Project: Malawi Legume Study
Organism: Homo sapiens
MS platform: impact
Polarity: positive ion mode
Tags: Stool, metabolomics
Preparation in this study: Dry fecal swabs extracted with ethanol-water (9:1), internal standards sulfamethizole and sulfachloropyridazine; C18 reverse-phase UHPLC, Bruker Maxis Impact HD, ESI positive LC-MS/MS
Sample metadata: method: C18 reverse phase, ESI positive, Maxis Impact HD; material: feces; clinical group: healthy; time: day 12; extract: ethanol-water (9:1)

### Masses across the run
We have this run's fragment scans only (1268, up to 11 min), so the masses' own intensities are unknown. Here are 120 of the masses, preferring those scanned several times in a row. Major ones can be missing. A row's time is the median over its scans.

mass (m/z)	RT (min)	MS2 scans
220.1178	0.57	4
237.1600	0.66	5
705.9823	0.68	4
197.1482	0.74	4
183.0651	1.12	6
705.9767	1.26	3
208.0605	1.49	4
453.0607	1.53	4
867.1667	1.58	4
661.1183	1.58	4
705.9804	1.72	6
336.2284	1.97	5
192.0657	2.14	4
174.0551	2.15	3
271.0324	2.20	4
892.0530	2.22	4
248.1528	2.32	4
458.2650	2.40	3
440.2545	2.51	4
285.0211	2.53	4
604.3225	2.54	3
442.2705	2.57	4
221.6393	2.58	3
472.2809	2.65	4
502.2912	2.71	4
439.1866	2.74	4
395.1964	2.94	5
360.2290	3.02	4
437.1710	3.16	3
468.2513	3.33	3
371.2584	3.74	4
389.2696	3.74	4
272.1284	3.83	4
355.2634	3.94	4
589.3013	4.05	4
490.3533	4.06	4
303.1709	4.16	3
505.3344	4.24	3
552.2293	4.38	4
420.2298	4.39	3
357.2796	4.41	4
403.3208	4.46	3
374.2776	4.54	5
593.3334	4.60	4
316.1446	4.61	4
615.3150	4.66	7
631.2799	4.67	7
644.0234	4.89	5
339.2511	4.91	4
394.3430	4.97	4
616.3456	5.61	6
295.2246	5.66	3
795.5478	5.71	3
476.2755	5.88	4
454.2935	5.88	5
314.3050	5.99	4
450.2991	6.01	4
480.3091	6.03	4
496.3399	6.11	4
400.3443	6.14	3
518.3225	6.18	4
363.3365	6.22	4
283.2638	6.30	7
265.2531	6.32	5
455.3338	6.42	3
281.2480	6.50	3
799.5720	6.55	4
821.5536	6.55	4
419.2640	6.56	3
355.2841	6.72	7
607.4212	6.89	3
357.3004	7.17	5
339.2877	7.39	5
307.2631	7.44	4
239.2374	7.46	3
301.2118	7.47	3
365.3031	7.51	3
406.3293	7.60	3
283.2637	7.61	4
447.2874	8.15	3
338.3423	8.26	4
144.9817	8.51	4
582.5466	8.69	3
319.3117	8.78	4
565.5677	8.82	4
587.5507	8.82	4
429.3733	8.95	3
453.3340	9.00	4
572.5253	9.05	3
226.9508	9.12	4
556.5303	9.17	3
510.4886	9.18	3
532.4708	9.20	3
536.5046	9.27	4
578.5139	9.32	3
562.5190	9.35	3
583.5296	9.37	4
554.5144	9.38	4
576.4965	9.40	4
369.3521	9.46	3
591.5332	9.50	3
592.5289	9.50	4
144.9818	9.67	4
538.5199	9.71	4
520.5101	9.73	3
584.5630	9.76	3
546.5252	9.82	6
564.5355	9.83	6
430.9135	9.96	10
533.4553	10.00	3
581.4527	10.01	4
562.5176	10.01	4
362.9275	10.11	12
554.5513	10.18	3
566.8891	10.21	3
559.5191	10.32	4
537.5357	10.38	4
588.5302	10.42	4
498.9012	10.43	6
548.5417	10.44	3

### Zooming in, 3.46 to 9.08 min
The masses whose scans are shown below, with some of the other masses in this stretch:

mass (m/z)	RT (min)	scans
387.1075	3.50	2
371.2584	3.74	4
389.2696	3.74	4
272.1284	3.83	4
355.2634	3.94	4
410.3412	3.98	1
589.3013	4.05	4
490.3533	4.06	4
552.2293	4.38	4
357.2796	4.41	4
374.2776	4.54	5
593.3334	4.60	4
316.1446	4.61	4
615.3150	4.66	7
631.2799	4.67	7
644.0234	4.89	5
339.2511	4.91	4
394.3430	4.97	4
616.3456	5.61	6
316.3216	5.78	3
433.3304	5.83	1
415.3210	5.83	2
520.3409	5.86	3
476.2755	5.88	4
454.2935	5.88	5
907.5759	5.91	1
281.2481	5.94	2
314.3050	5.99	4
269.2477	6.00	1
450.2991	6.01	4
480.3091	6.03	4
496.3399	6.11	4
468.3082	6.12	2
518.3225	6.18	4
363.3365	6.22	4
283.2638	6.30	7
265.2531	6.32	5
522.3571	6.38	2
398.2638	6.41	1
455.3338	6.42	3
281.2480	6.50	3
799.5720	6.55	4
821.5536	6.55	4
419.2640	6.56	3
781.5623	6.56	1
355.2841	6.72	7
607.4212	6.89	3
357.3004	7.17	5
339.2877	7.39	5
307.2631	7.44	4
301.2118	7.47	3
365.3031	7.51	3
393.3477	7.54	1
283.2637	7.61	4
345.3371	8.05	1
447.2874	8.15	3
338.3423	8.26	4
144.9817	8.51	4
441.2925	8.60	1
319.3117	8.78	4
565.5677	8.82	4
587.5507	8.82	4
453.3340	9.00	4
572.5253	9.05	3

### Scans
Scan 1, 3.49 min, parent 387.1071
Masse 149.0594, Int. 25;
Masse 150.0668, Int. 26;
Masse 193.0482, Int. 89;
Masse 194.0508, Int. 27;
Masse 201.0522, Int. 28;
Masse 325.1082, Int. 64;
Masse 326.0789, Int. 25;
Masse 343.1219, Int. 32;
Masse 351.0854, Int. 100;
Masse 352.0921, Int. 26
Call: The ion is C20H19O8+. Estimated probability 0.99.
Annotated peaks: 149.0594: C9H9O2+ | 193.0482: C10H9O4+ | 325.1082: C19H17O5+ loss of CH2O3 | 351.0854: C20H15O6+ loss of 2 H2O
Structure candidates for C20H18O8 [M+H]+, most likely first: 21% DCA-CC, COc1cc(C2Oc3c(OC)cc(C=CC(=O)O)cc3C2C(=O)O)ccc1O | 15% 8,5'-Diferulic acid, COc1cc(C=C(C(=O)O)c2cc(C=CC(=O)O)cc(OC)c2O)ccc1O | 9% COc1cc(C=C2C(=O)OC(c3ccc(O)c(OC)c3)C2C(=O)O)ccc1O | 55% other

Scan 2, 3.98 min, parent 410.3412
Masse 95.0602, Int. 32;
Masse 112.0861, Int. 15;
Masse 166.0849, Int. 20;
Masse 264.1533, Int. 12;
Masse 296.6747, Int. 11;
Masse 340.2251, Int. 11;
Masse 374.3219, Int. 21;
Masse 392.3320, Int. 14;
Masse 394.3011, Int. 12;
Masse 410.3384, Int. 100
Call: Neutral losses: H2O to 392.3320. Fragments with one fitting formula: 95.0602 C5H7N2+.

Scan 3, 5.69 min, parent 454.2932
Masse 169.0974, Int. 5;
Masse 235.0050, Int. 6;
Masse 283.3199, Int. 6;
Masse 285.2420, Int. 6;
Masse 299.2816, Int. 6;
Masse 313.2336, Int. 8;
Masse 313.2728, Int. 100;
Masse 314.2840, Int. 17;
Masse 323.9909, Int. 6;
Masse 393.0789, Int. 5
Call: Lipid: LPE 16:0 (C21H44NO7P, [M+H]+).
Annotated peaks: 169.0974: C6H18O3P+ | 285.2420: C17H33O3+ | 313.2728: C19H37O3+

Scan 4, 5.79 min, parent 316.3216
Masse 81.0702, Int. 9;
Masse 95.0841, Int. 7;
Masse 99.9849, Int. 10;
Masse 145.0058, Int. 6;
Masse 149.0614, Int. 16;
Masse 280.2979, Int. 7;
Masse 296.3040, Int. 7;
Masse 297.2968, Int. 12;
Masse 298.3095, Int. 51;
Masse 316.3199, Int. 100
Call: The ion is C19H42NO2+. Estimated probability 0.93.
Annotated peaks: 81.0702: C6H9+ | 95.0841: C7H11+ | 280.2979: C19H38N+ loss of 2 H2O | 298.3095: C19H40NO+ loss of H2O | 316.3199: C19H42NO2+ precursor

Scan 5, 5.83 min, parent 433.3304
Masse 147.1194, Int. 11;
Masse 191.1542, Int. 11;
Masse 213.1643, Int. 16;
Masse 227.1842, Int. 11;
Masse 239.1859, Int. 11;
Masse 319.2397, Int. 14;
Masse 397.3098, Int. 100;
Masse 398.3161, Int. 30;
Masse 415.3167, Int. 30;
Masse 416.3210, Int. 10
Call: The ion is C27H45O4+. Estimated probability 0.97.
Annotated peaks: 213.1643: C16H21+ | 319.2397: C24H31+ | 397.3098: C27H41O2+ loss of 2 H2O | 415.3167: C27H43O3+ loss of H2O

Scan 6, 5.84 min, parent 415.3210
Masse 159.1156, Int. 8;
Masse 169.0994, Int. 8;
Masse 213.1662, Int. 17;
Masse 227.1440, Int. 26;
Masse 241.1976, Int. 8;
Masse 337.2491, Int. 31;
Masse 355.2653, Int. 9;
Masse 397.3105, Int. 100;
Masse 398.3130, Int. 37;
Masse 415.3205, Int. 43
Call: The ion is C27H43O3+. Estimated probability 0.99.
Annotated peaks: 159.1156: C12H15+ | 227.1440: C16H19O+ | 355.2653: C24H35O2+ loss of C3H8O | 397.3105: C27H41O2+ loss of H2O | 415.3205: C27H43O3+ precursor

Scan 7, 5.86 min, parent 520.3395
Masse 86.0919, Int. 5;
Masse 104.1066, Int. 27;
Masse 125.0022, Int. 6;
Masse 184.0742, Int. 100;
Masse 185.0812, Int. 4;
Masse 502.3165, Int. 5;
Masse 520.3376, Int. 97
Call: Lipid: LPC 18:2 (C26H50NO7P, [M+H]+).
Annotated peaks: 104.1066: C5H14NO+ | 185.0812: C9H13O4+ | 520.3376: C26H51NO7P+ precursor

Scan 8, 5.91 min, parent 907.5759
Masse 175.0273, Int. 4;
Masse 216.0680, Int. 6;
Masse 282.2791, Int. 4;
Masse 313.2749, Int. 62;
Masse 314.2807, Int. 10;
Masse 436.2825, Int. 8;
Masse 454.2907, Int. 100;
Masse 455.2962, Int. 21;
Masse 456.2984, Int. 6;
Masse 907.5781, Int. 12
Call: This mass peaks at the same time as that of scan 3, and together they fit one molecule, C21H44NO7P, as [M+H]+ there and [2M+H]+ here. The ion is then C42H89N2O14P2+.
Annotated peaks: 282.2791: C18H36NO+ | 454.2907: C21H45NO7P+ | 907.5781: C42H89N2O14P2+ precursor

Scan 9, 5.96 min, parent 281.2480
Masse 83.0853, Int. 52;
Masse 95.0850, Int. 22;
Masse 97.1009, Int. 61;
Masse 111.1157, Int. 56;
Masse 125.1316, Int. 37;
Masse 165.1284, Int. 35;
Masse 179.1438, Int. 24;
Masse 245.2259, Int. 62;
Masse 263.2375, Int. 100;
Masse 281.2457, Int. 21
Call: The ion is C18H33O2+. Estimated probability 1.00.
Annotated peaks: 83.0853: C6H11+ | 95.0850: C7H11+ | 97.1009: C7H13+ | 111.1157: C8H15+ | 125.1316: C9H17+ | 165.1284: C11H17O+ | 179.1438: C12H19O+ | 245.2259: C18H29+ loss of 2 H2O | 263.2375: C18H31O+ loss of H2O | 281.2457: C18H33O2+ precursor

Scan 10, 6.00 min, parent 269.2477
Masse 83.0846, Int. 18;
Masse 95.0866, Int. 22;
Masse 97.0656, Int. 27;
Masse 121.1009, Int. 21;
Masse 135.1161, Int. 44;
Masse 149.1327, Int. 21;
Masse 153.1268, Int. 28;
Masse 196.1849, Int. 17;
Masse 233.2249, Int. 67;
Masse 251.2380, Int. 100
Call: The ion is C17H33O2+. Estimated probability 1.00.
Annotated peaks: 83.0846: C6H11+ | 95.0866: C7H11+ | 97.0656: C6H9O+ | 121.1009: C9H13+ | 135.1161: C10H15+ | 153.1268: C10H17O+ | 233.2249: C17H29+ loss of 2 H2O | 251.2380: C17H31O+ loss of H2O

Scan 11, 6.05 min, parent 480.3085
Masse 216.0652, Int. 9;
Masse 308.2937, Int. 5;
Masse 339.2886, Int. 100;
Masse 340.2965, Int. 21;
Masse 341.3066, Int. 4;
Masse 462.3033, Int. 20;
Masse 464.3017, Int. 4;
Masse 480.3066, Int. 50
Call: [M+H]+ of LPE 18:1, C23H46NO7P (rule-based lipid annotation).
Annotated peaks: 308.2937: C20H38NO+ | 339.2886: C21H39O3+ | 341.3066: C21H41O3+ | 480.3066: C23H47NO7P+ precursor

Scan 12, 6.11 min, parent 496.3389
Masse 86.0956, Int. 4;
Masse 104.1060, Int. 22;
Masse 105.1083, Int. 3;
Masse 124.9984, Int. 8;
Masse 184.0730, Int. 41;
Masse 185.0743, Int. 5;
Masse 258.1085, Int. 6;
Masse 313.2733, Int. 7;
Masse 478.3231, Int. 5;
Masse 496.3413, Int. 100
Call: Level 3: LPC 16:0 | C24H50NO7P | [M+H]+.
Annotated peaks: 86.0956: C5H12N+ | 104.1060: C5H14NO+ | 124.9984: C2H6O4P+ | 184.0730: C5H15NO4P+ | 258.1085: C8H21NO6P+ | 313.2733: C19H37O3+ | 496.3413: C24H51NO7P+ precursor

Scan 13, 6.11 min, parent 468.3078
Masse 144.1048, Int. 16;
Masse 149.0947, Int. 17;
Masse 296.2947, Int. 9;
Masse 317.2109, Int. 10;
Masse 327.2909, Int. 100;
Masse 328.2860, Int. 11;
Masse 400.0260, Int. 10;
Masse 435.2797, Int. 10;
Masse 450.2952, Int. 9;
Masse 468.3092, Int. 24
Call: Level 3: LPE 17:0 | C22H46NO7P | [M+H]+.
Annotated peaks: 149.0947: C10H13O+ | 296.2947: C19H38NO+ | 317.2109: C20H29O3+ | 327.2909: C20H39O3+ | 328.2860: C19H38NO3+ | 450.2952: C22H45NO6P+ loss of H2O | 468.3092: C22H47NO7P+ precursor

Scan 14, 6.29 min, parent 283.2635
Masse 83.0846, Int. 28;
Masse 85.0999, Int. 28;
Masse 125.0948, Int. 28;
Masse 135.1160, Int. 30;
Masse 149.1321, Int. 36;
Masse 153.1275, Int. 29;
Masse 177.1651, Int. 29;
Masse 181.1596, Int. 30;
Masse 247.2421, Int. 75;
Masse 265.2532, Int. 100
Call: The ion is C18H35O2+. Estimated probability 1.00.
Annotated peaks: 83.0846: C6H11+ | 85.0999: C6H13+ | 125.0948: C8H13O+ | 135.1160: C10H15+ | 149.1321: C11H17+ | 153.1275: C10H17O+ | 181.1596: C12H21O+ | 247.2421: C18H31+ loss of 2 H2O | 265.2532: C18H33O+ loss of H2O

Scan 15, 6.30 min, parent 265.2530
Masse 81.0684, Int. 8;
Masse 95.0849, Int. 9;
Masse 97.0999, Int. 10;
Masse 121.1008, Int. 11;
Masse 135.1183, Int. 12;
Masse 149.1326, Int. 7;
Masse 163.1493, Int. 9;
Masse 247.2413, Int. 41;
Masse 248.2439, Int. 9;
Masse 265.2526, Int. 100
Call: The ion is C18H33O+. Estimated probability 1.00. Class: Fatty Acyls.
Annotated peaks: 95.0849: C7H11+ | 97.0999: C7H13+ | 121.1008: C9H13+ | 149.1326: C11H17+ | 247.2413: C18H31+ loss of H2O | 265.2526: C18H33O+ precursor

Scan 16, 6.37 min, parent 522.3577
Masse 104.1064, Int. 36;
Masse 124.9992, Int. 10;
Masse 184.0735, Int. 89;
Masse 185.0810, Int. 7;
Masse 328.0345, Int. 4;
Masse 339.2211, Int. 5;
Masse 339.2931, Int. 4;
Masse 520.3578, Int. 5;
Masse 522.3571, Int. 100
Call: lysophosphatidylcholine; LPC 18:1; C26H52NO7P; [M+H]+.
Annotated peaks: 104.1064: C5H14NO+ | 124.9992: C2H6O4P+ | 184.0735: C5H15NO4P+ | 185.0810: C9H13O4+ | 522.3571: C26H53NO7P+ precursor

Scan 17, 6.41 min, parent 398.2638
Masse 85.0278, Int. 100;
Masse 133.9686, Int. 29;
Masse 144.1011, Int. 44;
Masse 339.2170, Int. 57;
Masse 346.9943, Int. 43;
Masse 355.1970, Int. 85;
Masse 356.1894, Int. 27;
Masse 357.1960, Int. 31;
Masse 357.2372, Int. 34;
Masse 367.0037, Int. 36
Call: Fragments with one fitting formula: 85.0278 C4H5O2+.

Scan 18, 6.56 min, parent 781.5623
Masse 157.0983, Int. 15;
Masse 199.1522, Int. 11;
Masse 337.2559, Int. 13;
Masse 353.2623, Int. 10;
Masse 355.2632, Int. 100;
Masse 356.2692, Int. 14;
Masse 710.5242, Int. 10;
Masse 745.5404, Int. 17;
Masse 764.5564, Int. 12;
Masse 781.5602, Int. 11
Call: Ion formula probably C48H77O8+. Estimated probability 0.88.
Annotated peaks: 337.2559: C17H37O6+ | 355.2632: C24H35O2+ | 745.5404: C48H73O6+ loss of 2 H2O | 781.5602: C48H77O8+ precursor
Structure candidates for C48H76O8 [M+H]+, most likely first: 19% CC1CCC(=O)OC2CC3CC(O)CCC3(C)C3CC(O)C4(C)C(CCC4C23)C(C)CCC(=O)OC2CC3CC(O)CCC3(C)C3CC(O)C4(C)C1CCC4C23 | 81% other

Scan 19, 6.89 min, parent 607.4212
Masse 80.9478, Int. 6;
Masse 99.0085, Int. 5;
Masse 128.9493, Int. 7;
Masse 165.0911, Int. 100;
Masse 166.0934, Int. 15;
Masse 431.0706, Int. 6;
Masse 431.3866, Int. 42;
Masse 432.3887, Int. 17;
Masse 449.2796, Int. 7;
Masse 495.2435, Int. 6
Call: The ion is C35H59O8+. Estimated probability 0.90.
Annotated peaks: 99.0085: C4H3O3+ | 165.0911: C10H13O2+ | 431.3866: C29H51O2+

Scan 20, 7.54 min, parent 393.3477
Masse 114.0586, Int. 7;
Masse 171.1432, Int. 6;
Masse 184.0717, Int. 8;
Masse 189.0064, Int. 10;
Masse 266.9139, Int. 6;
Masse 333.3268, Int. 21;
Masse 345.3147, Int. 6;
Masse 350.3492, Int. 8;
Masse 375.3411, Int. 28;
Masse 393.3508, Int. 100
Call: Neutral losses: C2H4O2 to 333.3268.

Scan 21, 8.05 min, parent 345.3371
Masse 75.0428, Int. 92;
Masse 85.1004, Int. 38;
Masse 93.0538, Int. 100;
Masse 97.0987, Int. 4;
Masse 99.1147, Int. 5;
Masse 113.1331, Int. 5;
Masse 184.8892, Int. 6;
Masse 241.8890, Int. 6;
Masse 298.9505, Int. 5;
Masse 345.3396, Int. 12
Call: Lipid MG O-18:0 (C21H44O3, [M+H]+); chains and positions are not fixed. Estimated probability 0.96.
Annotated peaks: 75.0428: C3H7O2+ | 85.1004: C6H13+ | 93.0538: C3H9O3+ | 113.1331: C8H17+ | 345.3396: C21H45O3+ precursor

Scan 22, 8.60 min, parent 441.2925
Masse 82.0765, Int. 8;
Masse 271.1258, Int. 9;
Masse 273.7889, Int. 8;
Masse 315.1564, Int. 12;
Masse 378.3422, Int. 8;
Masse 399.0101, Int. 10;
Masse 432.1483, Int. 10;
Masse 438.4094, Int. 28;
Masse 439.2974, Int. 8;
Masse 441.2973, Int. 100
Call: Unknown.

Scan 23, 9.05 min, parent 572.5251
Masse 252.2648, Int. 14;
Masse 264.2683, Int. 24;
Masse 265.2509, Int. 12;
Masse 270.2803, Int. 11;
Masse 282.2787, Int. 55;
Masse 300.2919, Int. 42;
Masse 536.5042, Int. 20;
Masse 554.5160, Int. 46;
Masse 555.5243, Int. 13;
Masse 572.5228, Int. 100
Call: Ion C34H70NO5+, likely [M+H]+ of C34H69NO5; structure open. Estimated probability 0.94.
Annotated peaks: 264.2683: C18H34N+ | 265.2509: C18H33O+ | 270.2803: C17H36NO+ | 282.2787: C18H36NO+ | 536.5042: C34H66NO3+ loss of 2 H2O | 554.5160: C34H68NO4+ loss of H2O | 572.5228: C34H70NO5+ precursor

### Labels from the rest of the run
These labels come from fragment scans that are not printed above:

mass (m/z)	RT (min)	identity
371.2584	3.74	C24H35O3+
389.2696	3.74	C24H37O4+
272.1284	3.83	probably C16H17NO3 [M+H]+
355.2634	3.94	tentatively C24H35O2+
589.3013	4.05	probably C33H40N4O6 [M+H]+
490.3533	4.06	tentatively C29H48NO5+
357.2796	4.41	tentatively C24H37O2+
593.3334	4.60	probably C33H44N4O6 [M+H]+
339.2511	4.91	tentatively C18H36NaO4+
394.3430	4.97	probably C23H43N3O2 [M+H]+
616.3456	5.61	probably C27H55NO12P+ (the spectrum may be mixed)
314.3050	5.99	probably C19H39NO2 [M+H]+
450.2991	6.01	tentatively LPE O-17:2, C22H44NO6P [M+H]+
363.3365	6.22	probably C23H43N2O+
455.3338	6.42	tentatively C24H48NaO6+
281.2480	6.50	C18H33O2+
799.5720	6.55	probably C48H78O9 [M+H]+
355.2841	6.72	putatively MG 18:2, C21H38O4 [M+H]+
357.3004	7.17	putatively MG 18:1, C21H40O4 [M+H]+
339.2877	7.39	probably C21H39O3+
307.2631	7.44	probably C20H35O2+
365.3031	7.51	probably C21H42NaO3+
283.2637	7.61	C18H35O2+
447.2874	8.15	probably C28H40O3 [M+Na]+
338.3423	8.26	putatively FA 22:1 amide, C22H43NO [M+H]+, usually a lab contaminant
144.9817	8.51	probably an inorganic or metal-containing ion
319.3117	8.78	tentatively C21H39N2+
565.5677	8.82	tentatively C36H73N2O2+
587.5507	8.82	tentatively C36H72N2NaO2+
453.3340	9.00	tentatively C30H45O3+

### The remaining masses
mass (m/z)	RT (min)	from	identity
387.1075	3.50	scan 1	C20H19O8+
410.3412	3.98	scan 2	not assigned
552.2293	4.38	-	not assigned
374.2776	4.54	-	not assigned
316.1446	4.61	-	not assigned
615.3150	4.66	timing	probably [M+Na]+ of the molecule that gives 593.3334 (C33H44N4O6)
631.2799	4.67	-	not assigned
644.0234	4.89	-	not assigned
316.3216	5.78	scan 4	C19H42NO2+
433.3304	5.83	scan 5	C27H45O4+
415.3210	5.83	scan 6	C27H43O3+
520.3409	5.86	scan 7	LPC 18:2, C26H50NO7P [M+H]+
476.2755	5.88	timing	probably [M+Na]+ of the molecule that gives 454.2935 (LPE 16:0)
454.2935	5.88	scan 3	LPE 16:0, C21H44NO7P [M+H]+
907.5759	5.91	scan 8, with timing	probably [2M+H]+ of the molecule that gives 454.2935 (LPE 16:0)
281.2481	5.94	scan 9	C18H33O2+
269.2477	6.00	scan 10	C17H33O2+
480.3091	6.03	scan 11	LPE 18:1, C23H46NO7P [M+H]+
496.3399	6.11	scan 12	LPC 16:0, C24H50NO7P [M+H]+
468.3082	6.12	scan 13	LPE 17:0, C22H46NO7P [M+H]+
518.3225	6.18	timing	probably [M+Na]+ of the molecule that gives 496.3399 (LPC 16:0)
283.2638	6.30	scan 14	C18H35O2+
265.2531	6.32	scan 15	C18H33O+
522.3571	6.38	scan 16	LPC 18:1, C26H52NO7P [M+H]+
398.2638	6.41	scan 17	not assigned
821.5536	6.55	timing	probably [M+Na]+ of the molecule that gives 799.5720 (C48H78O9)
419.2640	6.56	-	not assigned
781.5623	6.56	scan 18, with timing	probably [M+H-H2O]+ of the molecule that gives 799.5720 (C48H78O9)
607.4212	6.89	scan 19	C35H59O8+
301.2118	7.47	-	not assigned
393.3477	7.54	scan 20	not assigned
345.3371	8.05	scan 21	MG O-18:0, C21H44O3 [M+H]+
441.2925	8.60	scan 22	not assigned
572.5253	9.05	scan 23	probably C34H69NO5 [M+H]+

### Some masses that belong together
- At 4.60 min, 2 masses probably come from one molecule, C33H44N4O6: 593.3334 [M+H]+ and 615.3150 [M+Na]+.
- At 5.88 min, 3 masses probably come from one molecule, LPE 16:0 (C21H44NO7P): 454.2935 [M+H]+, 476.2755 [M+Na]+ and 907.5759 [2M+H]+.
- At 6.11 min, 2 masses probably come from one molecule, LPC 16:0 (C24H50NO7P): 496.3399 [M+H]+ and 518.3225 [M+Na]+.
- At 6.55 min, 3 masses probably come from one molecule, C48H78O9: 799.5720 [M+H]+, 821.5536 [M+Na]+ and 781.5623 [M+H-H2O]+.